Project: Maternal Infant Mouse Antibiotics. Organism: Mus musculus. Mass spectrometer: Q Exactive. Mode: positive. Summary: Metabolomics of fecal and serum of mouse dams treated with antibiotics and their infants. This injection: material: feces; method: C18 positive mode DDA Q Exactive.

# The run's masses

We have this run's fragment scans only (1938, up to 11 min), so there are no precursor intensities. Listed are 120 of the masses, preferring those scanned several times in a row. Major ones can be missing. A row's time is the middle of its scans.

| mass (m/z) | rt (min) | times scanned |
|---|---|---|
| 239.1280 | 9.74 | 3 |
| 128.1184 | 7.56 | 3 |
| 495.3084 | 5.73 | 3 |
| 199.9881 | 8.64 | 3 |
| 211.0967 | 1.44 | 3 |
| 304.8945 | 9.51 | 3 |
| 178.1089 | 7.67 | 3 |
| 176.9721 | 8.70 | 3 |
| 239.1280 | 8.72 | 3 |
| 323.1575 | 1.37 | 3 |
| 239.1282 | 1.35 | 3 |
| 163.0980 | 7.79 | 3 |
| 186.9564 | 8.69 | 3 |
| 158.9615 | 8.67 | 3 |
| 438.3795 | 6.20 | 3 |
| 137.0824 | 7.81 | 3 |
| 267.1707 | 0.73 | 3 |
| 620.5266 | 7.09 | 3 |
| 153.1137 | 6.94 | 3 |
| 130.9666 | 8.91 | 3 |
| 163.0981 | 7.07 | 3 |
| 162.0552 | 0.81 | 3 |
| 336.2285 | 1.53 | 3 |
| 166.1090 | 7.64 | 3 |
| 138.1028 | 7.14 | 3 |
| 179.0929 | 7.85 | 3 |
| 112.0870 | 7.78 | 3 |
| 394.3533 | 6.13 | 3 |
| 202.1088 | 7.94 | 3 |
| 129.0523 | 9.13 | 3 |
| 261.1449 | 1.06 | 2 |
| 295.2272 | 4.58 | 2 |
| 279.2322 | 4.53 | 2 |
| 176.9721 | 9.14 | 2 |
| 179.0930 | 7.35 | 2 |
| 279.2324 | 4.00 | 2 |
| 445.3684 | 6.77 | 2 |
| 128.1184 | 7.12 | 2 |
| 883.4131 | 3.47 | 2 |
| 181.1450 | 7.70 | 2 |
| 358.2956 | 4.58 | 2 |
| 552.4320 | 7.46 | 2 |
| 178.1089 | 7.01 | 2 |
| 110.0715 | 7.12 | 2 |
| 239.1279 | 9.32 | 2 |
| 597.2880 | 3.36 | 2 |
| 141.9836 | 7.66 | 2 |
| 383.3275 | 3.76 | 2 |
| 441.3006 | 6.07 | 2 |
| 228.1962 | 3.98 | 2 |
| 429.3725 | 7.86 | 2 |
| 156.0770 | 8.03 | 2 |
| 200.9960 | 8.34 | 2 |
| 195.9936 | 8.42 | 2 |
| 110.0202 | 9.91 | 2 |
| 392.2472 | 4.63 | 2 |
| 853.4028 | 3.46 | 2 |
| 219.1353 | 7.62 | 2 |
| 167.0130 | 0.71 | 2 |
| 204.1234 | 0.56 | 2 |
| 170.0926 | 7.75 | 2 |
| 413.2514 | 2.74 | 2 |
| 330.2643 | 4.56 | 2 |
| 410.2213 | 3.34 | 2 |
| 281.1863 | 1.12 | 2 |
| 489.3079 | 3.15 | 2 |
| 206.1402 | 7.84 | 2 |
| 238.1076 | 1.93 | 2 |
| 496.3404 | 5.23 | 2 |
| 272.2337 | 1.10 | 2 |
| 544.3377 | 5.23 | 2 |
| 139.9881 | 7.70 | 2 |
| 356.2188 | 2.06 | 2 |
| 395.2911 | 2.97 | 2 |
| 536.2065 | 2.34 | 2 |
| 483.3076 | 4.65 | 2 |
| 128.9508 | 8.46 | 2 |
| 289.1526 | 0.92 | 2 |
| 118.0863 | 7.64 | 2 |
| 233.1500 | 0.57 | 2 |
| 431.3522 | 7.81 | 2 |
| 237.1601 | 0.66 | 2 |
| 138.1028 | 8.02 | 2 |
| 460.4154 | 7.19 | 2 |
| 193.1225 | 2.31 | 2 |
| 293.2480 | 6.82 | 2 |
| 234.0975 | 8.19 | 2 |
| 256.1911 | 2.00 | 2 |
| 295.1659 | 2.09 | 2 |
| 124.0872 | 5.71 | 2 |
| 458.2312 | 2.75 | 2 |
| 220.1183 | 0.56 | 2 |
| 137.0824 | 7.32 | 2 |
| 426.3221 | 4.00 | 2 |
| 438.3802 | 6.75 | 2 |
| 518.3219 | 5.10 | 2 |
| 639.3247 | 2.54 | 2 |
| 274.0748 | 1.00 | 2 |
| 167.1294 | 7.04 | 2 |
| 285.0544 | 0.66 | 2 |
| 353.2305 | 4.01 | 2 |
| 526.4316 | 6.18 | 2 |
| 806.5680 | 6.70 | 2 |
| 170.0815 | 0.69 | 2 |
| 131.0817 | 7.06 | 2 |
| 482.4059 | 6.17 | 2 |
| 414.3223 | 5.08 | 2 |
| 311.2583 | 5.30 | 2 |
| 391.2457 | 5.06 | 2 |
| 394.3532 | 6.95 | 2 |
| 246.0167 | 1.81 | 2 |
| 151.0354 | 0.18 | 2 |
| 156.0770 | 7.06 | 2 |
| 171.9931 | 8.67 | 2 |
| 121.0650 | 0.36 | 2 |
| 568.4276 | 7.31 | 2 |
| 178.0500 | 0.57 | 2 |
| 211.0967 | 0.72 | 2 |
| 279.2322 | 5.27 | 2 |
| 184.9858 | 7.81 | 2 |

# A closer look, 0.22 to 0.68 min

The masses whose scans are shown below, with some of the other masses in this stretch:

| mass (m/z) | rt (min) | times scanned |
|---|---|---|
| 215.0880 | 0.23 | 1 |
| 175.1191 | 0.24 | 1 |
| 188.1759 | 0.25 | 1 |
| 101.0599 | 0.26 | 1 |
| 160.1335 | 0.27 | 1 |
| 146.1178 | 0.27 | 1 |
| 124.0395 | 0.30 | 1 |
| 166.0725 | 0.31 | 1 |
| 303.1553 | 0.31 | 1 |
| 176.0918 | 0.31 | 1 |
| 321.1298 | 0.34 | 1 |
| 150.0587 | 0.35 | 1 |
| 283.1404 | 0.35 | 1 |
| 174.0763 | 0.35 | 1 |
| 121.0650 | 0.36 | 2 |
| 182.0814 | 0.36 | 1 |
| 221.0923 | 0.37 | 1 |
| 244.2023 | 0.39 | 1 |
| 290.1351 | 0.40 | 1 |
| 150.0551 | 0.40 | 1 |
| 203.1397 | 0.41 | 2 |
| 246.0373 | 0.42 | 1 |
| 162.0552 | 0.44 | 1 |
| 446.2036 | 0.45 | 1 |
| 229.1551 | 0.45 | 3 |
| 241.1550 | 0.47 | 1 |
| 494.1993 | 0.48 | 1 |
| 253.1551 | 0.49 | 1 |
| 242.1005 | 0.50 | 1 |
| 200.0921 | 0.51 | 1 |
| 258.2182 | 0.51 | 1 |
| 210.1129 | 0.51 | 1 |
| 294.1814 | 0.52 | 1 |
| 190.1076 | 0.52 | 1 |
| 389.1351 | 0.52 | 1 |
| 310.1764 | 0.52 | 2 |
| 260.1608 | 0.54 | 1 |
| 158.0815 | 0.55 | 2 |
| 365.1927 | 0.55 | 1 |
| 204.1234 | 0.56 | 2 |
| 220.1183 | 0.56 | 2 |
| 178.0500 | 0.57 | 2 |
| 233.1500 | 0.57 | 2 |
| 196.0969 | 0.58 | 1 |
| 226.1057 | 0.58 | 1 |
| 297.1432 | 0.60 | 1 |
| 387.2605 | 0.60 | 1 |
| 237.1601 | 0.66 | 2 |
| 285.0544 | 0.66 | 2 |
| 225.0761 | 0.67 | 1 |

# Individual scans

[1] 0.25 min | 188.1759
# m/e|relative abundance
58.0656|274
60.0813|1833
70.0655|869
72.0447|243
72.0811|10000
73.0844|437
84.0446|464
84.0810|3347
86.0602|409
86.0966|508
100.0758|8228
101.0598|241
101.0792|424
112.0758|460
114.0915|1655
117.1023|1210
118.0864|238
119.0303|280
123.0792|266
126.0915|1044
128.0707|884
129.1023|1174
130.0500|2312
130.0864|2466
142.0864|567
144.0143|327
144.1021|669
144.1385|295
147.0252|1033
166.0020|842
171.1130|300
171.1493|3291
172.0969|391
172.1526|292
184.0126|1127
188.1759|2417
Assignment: N1-Acetylspermidine, C9H21N3O, [M+H]+, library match (level 2). SMILES CC(=O)NCCCNCCCCN.
Fragment ions:
58.0656 C3H8N+
60.0813 C3H10N+
70.0655 C4H8N+
72.0447 C3H6NO+
72.0811 C4H10N+ from *CCCCN
84.0446 C4H6NO+
84.0810 C5H10N+
86.0966 C5H12N+
100.0758 C5H10NO+ from *CCCNC(C)=O
114.0915 C6H12NO+
117.1023 C5H13N2O+ from *NCCCNC(C)=O
129.1023 C6H13N2O+ from *CNCCCNC(C)=O
171.1493 C9H19N2O+
188.1759 C9H22N3O+ precursor

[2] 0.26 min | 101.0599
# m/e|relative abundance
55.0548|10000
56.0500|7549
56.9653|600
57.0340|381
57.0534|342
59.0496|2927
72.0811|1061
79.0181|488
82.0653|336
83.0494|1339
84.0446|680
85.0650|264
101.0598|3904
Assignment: Likely formula C5H8O2 ([M+H]+, ion C5H9O2+).
Fragment ions:
55.0548 C4H7+
59.0496 C3H7O+
83.0494 C5H7O+
101.0598 C5H9O2+ precursor
Structure candidates for C5H8O2 [M+H]+, most likely first:
25% 5-valerolactone, O=C1CCCCO1
5% 4-pentenoic acid, C=CCCC(=O)O
5% Gamma-Valerolactone, CC1CCC(=O)O1
3% Glutaraldehyde, O=CCCCC=O
62% none of these

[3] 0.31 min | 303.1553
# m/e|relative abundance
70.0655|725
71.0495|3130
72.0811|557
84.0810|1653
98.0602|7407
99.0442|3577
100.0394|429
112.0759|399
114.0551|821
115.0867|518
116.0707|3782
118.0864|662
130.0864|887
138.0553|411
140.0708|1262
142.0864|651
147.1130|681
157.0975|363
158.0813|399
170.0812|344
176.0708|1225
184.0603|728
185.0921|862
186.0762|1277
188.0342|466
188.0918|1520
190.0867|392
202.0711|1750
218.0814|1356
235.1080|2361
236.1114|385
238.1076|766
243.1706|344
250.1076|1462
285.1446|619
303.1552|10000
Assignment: Best ion formula, uncertain: C13H23N2O6+.
Fragment ions:
70.0655 C4H8N+
71.0495 C4H7O+
72.0811 C4H10N+
84.0810 C5H10N+
98.0602 C5H8NO+
99.0442 C5H7O2+
100.0394 C4H6NO2+
112.0759 C6H10NO+
114.0551 C5H8NO2+
115.0867 C5H11N2O+
116.0707 C5H10NO2+
118.0864 C5H12NO2+
130.0864 C6H12NO2+
138.0553 C7H8NO2+
140.0708 C7H10NO2+
142.0864 C7H12NO2+
147.1130 C6H15N2O2+
157.0975 C7H13N2O2+
158.0813 C7H12NO3+
170.0812 C8H12NO3+
176.0708 C10H10NO2+
184.0603 C8H10NO4+
185.0921 C8H13N2O3+
186.0762 C8H12NO4+
188.0918 C8H14NO4+
190.0867 C11H12NO2+
202.0711 C8H12NO5+
218.0814 C12H12NO3+
235.1080 C12H15N2O3+
238.1076 C12H16NO4+
250.1076 C13H16NO4+
285.1446 C13H21N2O5+
303.1552 C13H23N2O6+ precursor
Structure candidates for C13H22N2O6 [M+H]+, most likely first:
11% Mycosporine glutaminol, COC1=C(NC(CO)CCC(N)=O)CC(O)(CO)CC1=O
89% none of these

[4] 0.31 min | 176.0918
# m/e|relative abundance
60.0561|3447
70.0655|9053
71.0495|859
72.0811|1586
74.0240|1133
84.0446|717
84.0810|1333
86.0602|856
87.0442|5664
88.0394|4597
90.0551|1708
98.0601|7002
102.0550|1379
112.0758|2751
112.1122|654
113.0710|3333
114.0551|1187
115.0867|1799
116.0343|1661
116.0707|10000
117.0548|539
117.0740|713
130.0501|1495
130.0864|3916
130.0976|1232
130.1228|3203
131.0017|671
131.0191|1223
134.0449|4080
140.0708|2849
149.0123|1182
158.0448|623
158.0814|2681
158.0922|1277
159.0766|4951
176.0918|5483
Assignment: Likely formula C7H13NO4 ([M+H]+, ion C7H14NO4+). Class: Carboxylic acids and derivatives.
Fragment ions:
70.0655 C4H8N+
71.0495 C4H7O+
72.0811 C4H10N+
74.0240 C2H4NO2+
84.0446 C4H6NO+
84.0810 C5H10N+
86.0602 C4H8NO+
87.0442 C4H7O2+
88.0394 C3H6NO2+
90.0551 C3H8NO2+
98.0601 C5H8NO+
102.0550 C4H8NO2+
112.0758 C6H10NO+
114.0551 C5H8NO2+
116.0343 C4H6NO3+
116.0707 C5H10NO2+
117.0548 C5H9O3+
130.0501 C5H8NO3+
130.0864 C6H12NO2+
134.0449 C4H8NO4+
140.0708 C7H10NO2+
158.0814 C7H12NO3+
176.0918 C7H14NO4+ precursor
Structure candidates for C7H13NO4 [M+H]+, most likely first:
15% Spermidic acid, O=C(O)CCCNCCC(=O)O
5% CC(CC(=O)O)NC(C)C(=O)O
80% none of these

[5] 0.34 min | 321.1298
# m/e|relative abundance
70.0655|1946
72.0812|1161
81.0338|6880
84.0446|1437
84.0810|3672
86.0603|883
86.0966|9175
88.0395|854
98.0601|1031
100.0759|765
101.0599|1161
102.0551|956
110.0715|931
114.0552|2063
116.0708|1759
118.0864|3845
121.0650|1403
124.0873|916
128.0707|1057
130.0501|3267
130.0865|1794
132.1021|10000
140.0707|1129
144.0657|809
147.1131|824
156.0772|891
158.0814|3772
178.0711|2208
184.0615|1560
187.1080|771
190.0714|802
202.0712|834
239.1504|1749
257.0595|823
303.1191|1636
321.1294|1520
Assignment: Likely formula C12H20N2O8 ([M+H]+, ion C12H21N2O8+).
Fragment ions:
70.0655 C4H8N+
72.0812 C4H10N+
81.0338 C5H5O+
84.0446 C4H6NO+
84.0810 C5H10N+
86.0603 C4H8NO+
86.0966 C5H12N+
88.0395 C3H6NO2+
98.0601 C5H8NO+
100.0759 C5H10NO+
101.0599 C5H9O2+
102.0551 C4H8NO2+
114.0552 C5H8NO2+
116.0708 C5H10NO2+
118.0864 C5H12NO2+
121.0650 C8H9O+
128.0707 C6H10NO2+
130.0501 C5H8NO3+
130.0865 C6H12NO2+
132.1021 C6H14NO2+
140.0707 C7H10NO2+
144.0657 C6H10NO3+
147.1131 C6H15N2O2+
158.0814 C7H12NO3+
178.0711 C6H12NO5+
184.0615 C8H10NO4+
187.1080 C8H15N2O3+
190.0714 C7H12NO5+
202.0712 C8H12NO5+
303.1191 C12H19N2O7+
321.1294 C12H21N2O8+ precursor

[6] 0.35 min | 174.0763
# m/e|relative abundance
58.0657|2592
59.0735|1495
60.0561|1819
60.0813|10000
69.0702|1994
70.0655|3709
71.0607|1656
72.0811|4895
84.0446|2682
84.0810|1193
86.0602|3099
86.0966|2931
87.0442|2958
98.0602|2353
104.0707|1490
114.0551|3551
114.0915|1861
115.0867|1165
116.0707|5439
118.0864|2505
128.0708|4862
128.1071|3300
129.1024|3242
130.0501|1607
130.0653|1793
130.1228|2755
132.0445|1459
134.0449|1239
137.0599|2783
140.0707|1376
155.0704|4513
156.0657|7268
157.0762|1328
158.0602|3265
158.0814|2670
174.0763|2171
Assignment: The ion is C7H12NO4+.
Fragment ions:
58.0657 C3H8N+
60.0813 C3H10N+
69.0702 C5H9+
70.0655 C4H8N+
72.0811 C4H10N+
84.0446 C4H6NO+
84.0810 C5H10N+
86.0602 C4H8NO+
86.0966 C5H12N+
87.0442 C4H7O2+
98.0602 C5H8NO+
104.0707 C4H10NO2+
114.0551 C5H8NO2+
116.0707 C5H10NO2+
118.0864 C5H12NO2+
128.0708 C6H10NO2+
130.0501 C5H8NO3+
134.0449 C4H8NO4+
156.0657 C7H10NO3+
174.0763 C7H12NO4+ precursor

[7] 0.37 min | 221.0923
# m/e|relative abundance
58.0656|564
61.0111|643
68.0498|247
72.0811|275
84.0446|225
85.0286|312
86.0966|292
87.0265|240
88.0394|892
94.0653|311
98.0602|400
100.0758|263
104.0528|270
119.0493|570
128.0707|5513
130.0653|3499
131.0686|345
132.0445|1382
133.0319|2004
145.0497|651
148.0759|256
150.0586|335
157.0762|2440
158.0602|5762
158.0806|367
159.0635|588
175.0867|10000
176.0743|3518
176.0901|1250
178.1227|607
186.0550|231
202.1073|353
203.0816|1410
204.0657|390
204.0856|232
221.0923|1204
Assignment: Likely formula C11H12N2O3 ([M+H]+, ion C11H13N2O3+).
Fragment ions:
58.0656 C3H8N+
88.0394 C3H6NO2+
98.0602 C5H8NO+
119.0493 C8H7O+
128.0707 C6H10NO2+
130.0653 C9H8N+
132.0445 C8H6NO+
157.0762 C10H9N2+
158.0602 C10H8NO+
175.0867 C10H11N2O+
203.0816 C11H11N2O2+
221.0923 C11H13N2O3+ precursor
Structure candidates for C11H12N2O3 [M+H]+, most likely first:
36% Oxindolylalanine, NC(CC1C(=O)Nc2ccccc21)C(=O)O
64% none of these

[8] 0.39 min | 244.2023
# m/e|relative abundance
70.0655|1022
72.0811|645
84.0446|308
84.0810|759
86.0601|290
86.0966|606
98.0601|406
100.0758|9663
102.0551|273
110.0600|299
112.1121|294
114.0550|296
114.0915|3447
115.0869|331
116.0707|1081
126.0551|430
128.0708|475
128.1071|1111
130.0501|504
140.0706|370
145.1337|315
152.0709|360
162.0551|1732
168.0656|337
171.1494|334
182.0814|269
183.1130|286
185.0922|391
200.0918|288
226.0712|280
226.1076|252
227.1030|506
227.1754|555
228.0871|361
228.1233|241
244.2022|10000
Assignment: Likely formula C12H25N3O2 ([M+H]+, ion C12H26N3O2+). Class: Carboxylic acids and derivatives.
Fragment ions:
70.0655 C4H8N+
72.0811 C4H10N+
84.0810 C5H10N+
86.0966 C5H12N+
98.0601 C5H8NO+
100.0758 C5H10NO+
114.0915 C6H12NO+
116.0707 C5H10NO2+
126.0551 C6H8NO2+
128.0708 C6H10NO2+
128.1071 C7H14NO+
227.1754 C12H23N2O2+
244.2022 C12H26N3O2+ precursor
Structure candidates for C12H25N3O2 [M+H]+, most likely first:
17% CCC(=O)NCCCCNCCCNC(C)=O (in silico)
4% CCC(=O)NCCCNCCCCNC(C)=O (in silico)
79% none of these

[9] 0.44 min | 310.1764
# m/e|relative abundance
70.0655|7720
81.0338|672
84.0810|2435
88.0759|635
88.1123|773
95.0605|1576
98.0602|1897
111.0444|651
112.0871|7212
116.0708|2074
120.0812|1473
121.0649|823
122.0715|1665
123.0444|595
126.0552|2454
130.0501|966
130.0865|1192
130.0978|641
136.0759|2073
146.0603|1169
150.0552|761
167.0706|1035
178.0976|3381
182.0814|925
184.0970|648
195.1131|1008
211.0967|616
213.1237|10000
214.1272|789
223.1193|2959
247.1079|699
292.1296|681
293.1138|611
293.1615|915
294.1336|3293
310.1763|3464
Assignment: Best ion formula, uncertain: C15H24N3O4+.
Fragment ions:
70.0655 C4H8N+
81.0338 C5H5O+
84.0810 C5H10N+
88.0759 C4H10NO+
88.1123 C5H14N+
95.0605 C5H7N2+
98.0602 C5H8NO+
111.0444 C6H7O2+
112.0871 C5H10N3+
116.0708 C5H10NO2+
120.0812 C8H10N+
121.0649 C8H9O+
122.0715 C6H8N3+
123.0444 C7H7O2+
126.0552 C6H8NO2+
130.0501 C5H8NO3+
130.0865 C6H12NO2+
130.0978 C5H12N3O+
136.0759 C8H10NO+
146.0603 C9H8NO+
150.0552 C8H8NO2+
167.0706 C9H11O3+
178.0976 C9H12N3O+
182.0814 C9H12NO3+
184.0970 C9H14NO3+
195.1131 C10H15N2O2+
211.0967 C11H15O4+
213.1237 C10H17N2O3+
247.1079 C13H15N2O3+
310.1763 C15H24N3O4+ precursor
Structure candidates for C15H23N3O4 [M+H]+, most likely first:
38% Pro-Pro-Pro, O=C(O)C1CCCN1C(=O)C1CCCN1C(=O)C1CCCN1
62% none of these

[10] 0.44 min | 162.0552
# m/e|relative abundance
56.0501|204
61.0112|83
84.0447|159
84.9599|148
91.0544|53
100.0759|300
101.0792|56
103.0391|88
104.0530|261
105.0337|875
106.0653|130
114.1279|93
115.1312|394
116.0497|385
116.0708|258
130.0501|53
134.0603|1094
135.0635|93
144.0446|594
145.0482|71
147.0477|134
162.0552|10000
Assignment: The ion is C9H8NO2+. This scan alone may not settle the call.
Fragment ions:
91.0544 C7H7+
105.0337 C7H5O+
106.0653 C7H8N+
116.0497 C8H6N+
134.0603 C8H8NO+
144.0446 C9H6NO+
162.0552 C9H8NO2+ precursor

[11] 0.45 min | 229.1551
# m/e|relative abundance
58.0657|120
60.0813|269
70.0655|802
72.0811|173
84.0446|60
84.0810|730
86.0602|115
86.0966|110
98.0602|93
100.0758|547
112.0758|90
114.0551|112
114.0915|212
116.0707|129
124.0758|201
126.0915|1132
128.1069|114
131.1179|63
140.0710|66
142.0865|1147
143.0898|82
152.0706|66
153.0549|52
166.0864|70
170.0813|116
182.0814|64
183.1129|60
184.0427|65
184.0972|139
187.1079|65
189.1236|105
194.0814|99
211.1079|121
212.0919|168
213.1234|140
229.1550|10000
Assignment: Likely formula C11H20N2O3 ([M+H]+, ion C11H21N2O3+).
Fragment ions:
58.0657 C3H8N+
60.0813 C3H10N+
70.0655 C4H8N+
72.0811 C4H10N+
84.0446 C4H6NO+
84.0810 C5H10N+
86.0602 C4H8NO+
86.0966 C5H12N+
98.0602 C5H8NO+
100.0758 C5H10NO+
112.0758 C6H10NO+
114.0551 C5H8NO2+
114.0915 C6H12NO+
116.0707 C5H10NO2+
124.0758 C7H10NO+
126.0915 C7H12NO+
128.1069 C7H14NO+
131.1179 C6H15N2O+
140.0710 C7H10NO2+
142.0865 C7H12NO2+
152.0706 C8H10NO2+
166.0864 C9H12NO2+
170.0813 C8H12NO3+
183.1129 C9H15N2O2+
184.0972 C9H14NO3+
187.1079 C8H15N2O3+
189.1236 C8H17N2O3+
213.1234 C10H17N2O3+
229.1550 C11H21N2O3+ precursor

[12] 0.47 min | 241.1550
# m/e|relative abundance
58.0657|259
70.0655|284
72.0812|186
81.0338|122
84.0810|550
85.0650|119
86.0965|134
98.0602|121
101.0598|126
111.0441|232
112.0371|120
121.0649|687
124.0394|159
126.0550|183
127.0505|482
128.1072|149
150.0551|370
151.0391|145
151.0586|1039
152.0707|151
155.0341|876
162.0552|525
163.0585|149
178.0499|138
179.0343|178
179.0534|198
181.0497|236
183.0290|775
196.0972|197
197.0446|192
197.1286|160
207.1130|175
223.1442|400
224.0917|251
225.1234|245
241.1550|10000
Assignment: Likely formula C12H17NO3 ([M+NH4]+, ion C12H21N2O3+).

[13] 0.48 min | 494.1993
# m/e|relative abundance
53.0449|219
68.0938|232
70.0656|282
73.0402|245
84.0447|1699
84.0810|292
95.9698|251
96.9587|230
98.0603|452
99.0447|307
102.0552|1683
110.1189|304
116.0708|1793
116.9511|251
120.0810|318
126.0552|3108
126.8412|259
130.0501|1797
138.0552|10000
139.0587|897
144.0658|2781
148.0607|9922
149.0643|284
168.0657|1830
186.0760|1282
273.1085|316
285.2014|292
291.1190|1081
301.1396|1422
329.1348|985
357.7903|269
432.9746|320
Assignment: [M+H]+ of C19H31N3O12; a weak lead is CC(=O)NC1C(O)OC(CO)C(O)C1OC(C)C(=O)NC(C)C(=O)NC(CCC(=O)O)C(=O)O or something close to it.
Fragment ions:
84.0447 C4H6NO+
98.0603 C5H8NO+
102.0552 C4H8NO2+
116.0708 C5H10NO2+
126.0552 C6H8NO2+
130.0501 C5H8NO3+
138.0552 C7H8NO2+
144.0658 C6H10NO3+
148.0607 C5H10NO4+
168.0657 C8H10NO3+
186.0760 C8H12NO4+
291.1190 C11H19N2O7+
301.1396 C13H21N2O6+
329.1348 C14H21N2O7+

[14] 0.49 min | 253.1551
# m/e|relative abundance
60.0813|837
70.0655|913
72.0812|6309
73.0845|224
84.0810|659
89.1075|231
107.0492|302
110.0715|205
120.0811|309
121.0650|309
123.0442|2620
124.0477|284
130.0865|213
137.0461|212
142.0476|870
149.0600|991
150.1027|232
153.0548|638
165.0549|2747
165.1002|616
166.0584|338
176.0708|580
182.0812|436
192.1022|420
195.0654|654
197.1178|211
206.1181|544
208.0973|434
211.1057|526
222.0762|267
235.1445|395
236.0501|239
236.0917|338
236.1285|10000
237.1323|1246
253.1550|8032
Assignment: Likely N-(4-aminobutyl)-3-(3,4-dihydroxyphenyl)propanimidic acid, NCCCCNC(=O)CCc1ccc(O)c(O)c1 (C13H20N2O3, [M+H]+). Class: Phenols.
Fragment ions:
60.0813 C3H10N+
70.0655 C4H8N+
72.0812 C4H10N+ from *CCCCN
84.0810 C5H10N+
123.0442 C7H7O2+ from *Cc1ccc(O)c(O)c1
149.0600 C9H9O2+
153.0548 C8H9O3+
165.0549 C9H9O3+ from *C(=O)CCc1ccc(O)c(O)c1
176.0708 C10H10NO2+
182.0812 C9H12NO3+ from *NC(=O)CCc1ccc(O)c(O)c1
192.1022 C11H14NO2+
206.1181 C12H16NO2+
208.0973 C11H14NO3+
236.1285 C13H18NO3+
253.1550 C13H21N2O3+ precursor
Structure candidates for C13H20N2O3 [M+H]+, most likely first:
72% N-(4-aminobutyl)-3-(3,4-dihydroxyphenyl)propanimidic acid, NCCCCNC(=O)CCc1ccc(O)c(O)c1
28% none of these

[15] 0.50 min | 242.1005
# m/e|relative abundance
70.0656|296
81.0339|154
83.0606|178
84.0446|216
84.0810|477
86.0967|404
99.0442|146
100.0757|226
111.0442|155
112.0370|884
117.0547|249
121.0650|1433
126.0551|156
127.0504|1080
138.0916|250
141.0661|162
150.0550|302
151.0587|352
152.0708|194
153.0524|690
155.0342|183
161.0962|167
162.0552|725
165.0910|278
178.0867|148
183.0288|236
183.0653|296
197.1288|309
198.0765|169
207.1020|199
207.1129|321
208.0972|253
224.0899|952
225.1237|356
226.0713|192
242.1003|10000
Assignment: Tentatively pantothenic acid, CC(C)(CO)C(O)C(=O)NCCC(=O)O (C9H17NO5, [M+Na]+). This scan alone may not settle the call.
Fragment ions:
70.0656 C4H8N+
81.0339 C5H5O+
84.0446 C4H6NO+
84.0810 C5H10N+
86.0967 C5H12N+
99.0442 C5H7O2+
100.0757 C5H10NO+
111.0442 C6H7O2+
112.0370 C3H7NNaO2+
117.0547 C5H9O3+
121.0650 C8H9O+
126.0551 C6H8NO2+
138.0916 C8H12NO+
150.0550 C8H8NO2+
152.0708 C8H10NO2+
153.0524 C6H10NaO3+
155.0342 C7H7O4+
183.0653 C9H11O4+
224.0899 C9H15NNaO4+
242.1003 C9H17NNaO5+ precursor
Structure candidates for C9H17NO5 [M+Na]+, most likely first:
52% pantothenic acid, CC(C)(CO)C(O)C(=O)NCCC(=O)O
48% none of these

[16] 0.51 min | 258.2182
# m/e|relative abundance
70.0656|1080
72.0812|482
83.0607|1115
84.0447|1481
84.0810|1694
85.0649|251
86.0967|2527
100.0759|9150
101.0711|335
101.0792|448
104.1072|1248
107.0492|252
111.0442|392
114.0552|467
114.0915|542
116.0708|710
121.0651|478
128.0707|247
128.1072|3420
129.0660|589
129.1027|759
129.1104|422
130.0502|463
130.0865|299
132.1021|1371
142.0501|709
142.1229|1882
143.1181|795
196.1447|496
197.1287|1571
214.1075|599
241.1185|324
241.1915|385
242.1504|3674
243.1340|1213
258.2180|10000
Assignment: Likely formula C13H27N3O2 ([M+H]+, ion C13H28N3O2+).
Fragment ions:
70.0656 C4H8N+
72.0812 C4H10N+
83.0607 C4H7N2+
84.0447 C4H6NO+
84.0810 C5H10N+
86.0967 C5H12N+
100.0759 C5H10NO+
104.1072 C5H14NO+
111.0442 C6H7O2+
114.0552 C5H8NO2+
114.0915 C6H12NO+
116.0708 C5H10NO2+
121.0651 C8H9O+
128.1072 C7H14NO+
129.0660 C5H9N2O2+
129.1027 C6H13N2O+
132.1021 C6H14NO2+
142.1229 C8H16NO+
143.1181 C7H15N2O+
196.1447 C10H18N3O+
241.1915 C13H25N2O2+
258.2180 C13H28N3O2+ precursor
Structure candidates for C13H27N3O2 [M+H]+, most likely first:
12% CCCC(=O)NCCCCNCCCNC(C)=O (in silico)
5% CCCC(=O)NCCCNCCCCNC(C)=O (in silico)
83% none of these

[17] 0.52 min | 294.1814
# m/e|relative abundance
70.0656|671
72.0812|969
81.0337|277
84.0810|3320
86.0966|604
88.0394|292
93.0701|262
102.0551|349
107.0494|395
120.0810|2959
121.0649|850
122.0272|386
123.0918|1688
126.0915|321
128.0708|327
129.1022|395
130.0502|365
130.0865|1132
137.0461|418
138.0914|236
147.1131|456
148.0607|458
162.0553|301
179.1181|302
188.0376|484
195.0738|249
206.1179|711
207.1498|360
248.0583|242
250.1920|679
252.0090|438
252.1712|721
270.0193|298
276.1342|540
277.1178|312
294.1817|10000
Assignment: Best ion formula, uncertain: C15H24N3O3+. This scan alone may not settle the call.
Fragment ions:
70.0656 C4H8N+
72.0812 C4H10N+
81.0337 C5H5O+
84.0810 C5H10N+
86.0966 C5H12N+
88.0394 C3H6NO2+
93.0701 C7H9+
102.0551 C4H8NO2+
107.0494 C7H7O+
120.0810 C8H10N+
121.0649 C8H9O+
123.0918 C7H11N2+
126.0915 C7H12NO+
128.0708 C6H10NO2+
129.1022 C6H13N2O+
130.0502 C5H8NO3+
130.0865 C6H12NO2+
138.0914 C8H12NO+
147.1131 C6H15N2O2+
162.0553 C9H8NO2+
179.1181 C10H15N2O+
206.1179 C12H16NO2+
207.1498 C12H19N2O+
250.1920 C14H24N3O+
252.1712 C13H22N3O2+
294.1817 C15H24N3O3+ precursor
Structure candidates for C15H23N3O3 [M+H]+, most likely first:
8% Lysylphenylalanine, NCCCCC(N)C(=O)NC(Cc1ccccc1)C(=O)O
8% phenylalanyllysine, NCCCCC(NC(=O)C(N)Cc1ccccc1)C(=O)O
84% none of these

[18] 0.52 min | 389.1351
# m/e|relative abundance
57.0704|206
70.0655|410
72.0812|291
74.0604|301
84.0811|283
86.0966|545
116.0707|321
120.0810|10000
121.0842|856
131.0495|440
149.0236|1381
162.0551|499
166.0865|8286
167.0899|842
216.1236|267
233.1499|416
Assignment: Formula candidates: C19H21N2O7+, score 0.53. Top candidate: [M+H]+ of C19H20N2O7. Under C19H21N2O7+: fragment formulas: 166.0865 C9H12NO2+, 162.0551 C9H8NO2+, 149.0236 C8H5O3+, 131.0495 C9H7O+, 120.0810 C8H10N+, 86.0966 C5H12N+, 70.0655 C4H8N+.

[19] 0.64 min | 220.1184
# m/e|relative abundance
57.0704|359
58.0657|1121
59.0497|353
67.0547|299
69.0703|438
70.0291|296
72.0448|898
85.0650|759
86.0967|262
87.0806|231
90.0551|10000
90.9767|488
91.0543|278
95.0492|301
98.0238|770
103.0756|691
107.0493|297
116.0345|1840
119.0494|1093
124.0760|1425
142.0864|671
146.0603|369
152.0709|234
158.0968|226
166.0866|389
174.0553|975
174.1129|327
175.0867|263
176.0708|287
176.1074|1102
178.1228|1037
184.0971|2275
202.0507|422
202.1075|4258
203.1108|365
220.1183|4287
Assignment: Appears at about the same time as scan 15, and the two masses fit one molecule, C9H17NO5, as [M+Na]+ there and [M+H]+ here. Formula C9H17NO5, ion [M+H]+. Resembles pantothenic acid (CC(C)(CO)C(O)C(=O)NCCC(=O)O) but not peak for peak; possibly an isomer.
Fragment ions:
57.0704 C4H9+
59.0497 C3H7O+
67.0547 C5H7+
69.0703 C5H9+
70.0291 C3H4NO+
72.0448 C3H6NO+
85.0650 C5H9O+
86.0967 C5H12N+
87.0806 C5H11O+
90.0551 C3H8NO2+
95.0492 C6H7O+
98.0238 C4H4NO2+
103.0756 C5H11O2+
116.0345 C4H6NO3+
124.0760 C7H10NO+
142.0864 C7H12NO2+
166.0866 C9H12NO2+
174.1129 C8H16NO3+
184.0971 C9H14NO3+
202.1075 C9H16NO4+
220.1183 C9H18NO5+ precursor

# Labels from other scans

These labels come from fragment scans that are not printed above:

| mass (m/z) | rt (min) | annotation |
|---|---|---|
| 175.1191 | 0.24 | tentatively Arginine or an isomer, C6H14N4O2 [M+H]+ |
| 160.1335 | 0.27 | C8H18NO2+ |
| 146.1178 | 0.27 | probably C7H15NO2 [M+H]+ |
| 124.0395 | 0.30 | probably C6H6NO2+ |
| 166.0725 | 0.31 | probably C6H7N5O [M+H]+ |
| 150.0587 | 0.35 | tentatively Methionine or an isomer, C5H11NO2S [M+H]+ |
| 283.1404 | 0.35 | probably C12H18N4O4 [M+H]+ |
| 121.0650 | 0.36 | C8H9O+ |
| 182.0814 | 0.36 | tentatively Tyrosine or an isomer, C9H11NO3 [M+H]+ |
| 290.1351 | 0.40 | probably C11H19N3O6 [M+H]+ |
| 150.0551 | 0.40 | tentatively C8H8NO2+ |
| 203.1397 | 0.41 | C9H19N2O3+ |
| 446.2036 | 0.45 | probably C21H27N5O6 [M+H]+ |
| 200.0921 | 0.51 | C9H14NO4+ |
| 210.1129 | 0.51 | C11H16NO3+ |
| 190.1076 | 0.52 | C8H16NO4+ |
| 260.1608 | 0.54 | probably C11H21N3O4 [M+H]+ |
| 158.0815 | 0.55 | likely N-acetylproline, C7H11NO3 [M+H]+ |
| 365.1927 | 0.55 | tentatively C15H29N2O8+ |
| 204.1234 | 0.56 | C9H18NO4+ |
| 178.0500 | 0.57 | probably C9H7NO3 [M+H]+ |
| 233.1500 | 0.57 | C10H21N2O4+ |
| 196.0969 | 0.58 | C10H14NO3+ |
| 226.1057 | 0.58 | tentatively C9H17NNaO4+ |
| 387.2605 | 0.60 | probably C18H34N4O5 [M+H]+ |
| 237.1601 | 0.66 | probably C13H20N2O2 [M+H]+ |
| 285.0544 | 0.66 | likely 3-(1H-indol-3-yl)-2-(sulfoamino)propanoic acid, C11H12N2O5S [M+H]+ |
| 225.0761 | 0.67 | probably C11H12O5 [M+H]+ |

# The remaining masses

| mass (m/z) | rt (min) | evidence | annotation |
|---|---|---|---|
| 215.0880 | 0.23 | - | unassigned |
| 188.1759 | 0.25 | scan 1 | putatively N1-Acetylspermidine, C9H21N3O [M+H]+ |
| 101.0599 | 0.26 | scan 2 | probably C5H8O2 [M+H]+ |
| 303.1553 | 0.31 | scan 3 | tentatively C13H23N2O6+ |
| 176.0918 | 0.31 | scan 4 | probably C7H13NO4 [M+H]+ |
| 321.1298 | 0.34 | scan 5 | probably C12H20N2O8 [M+H]+ |
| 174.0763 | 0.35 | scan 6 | C7H12NO4+ |
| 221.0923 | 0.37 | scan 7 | probably C11H12N2O3 [M+H]+ |
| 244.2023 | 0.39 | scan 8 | probably C12H25N3O2 [M+H]+ |
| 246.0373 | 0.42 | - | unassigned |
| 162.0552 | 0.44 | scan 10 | probably C9H8NO2+ |
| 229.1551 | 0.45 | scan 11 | probably C11H20N2O3 [M+H]+ |
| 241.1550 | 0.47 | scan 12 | probably C12H17NO3 [M+NH4]+ |
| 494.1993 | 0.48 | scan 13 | tentatively CC(=O)NC1C(O)OC(CO)C(O)C1OC(C)C(=O)NC(C)C(=O)NC(CCC(=O)O)C(=O)O or an isomer, C19H31N3O12 [M+H]+ |
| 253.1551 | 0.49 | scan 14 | likely N-(4-aminobutyl)-3-(3,4-dihydroxyphenyl)propanimidic acid, C13H20N2O3 [M+H]+ |
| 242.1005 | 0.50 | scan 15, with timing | probably [M+Na]+ of the molecule that gives 220.1183 (tentatively pantothenic acid or an isomer) |
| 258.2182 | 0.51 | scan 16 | probably C13H27N3O2 [M+H]+ |
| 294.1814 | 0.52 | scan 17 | tentatively C15H24N3O3+ |
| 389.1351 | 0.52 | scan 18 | unassigned |
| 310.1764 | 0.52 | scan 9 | tentatively C15H24N3O4+ |
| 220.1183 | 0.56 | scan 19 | tentatively pantothenic acid or an isomer, C9H17NO5 [M+H]+ |
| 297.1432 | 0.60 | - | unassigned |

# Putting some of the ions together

- At 0.56 min, 2 masses probably come from one molecule, tentatively pantothenic acid or an isomer (C9H17NO5): 220.1183 [M+H]+ and 242.1005 [M+Na]+.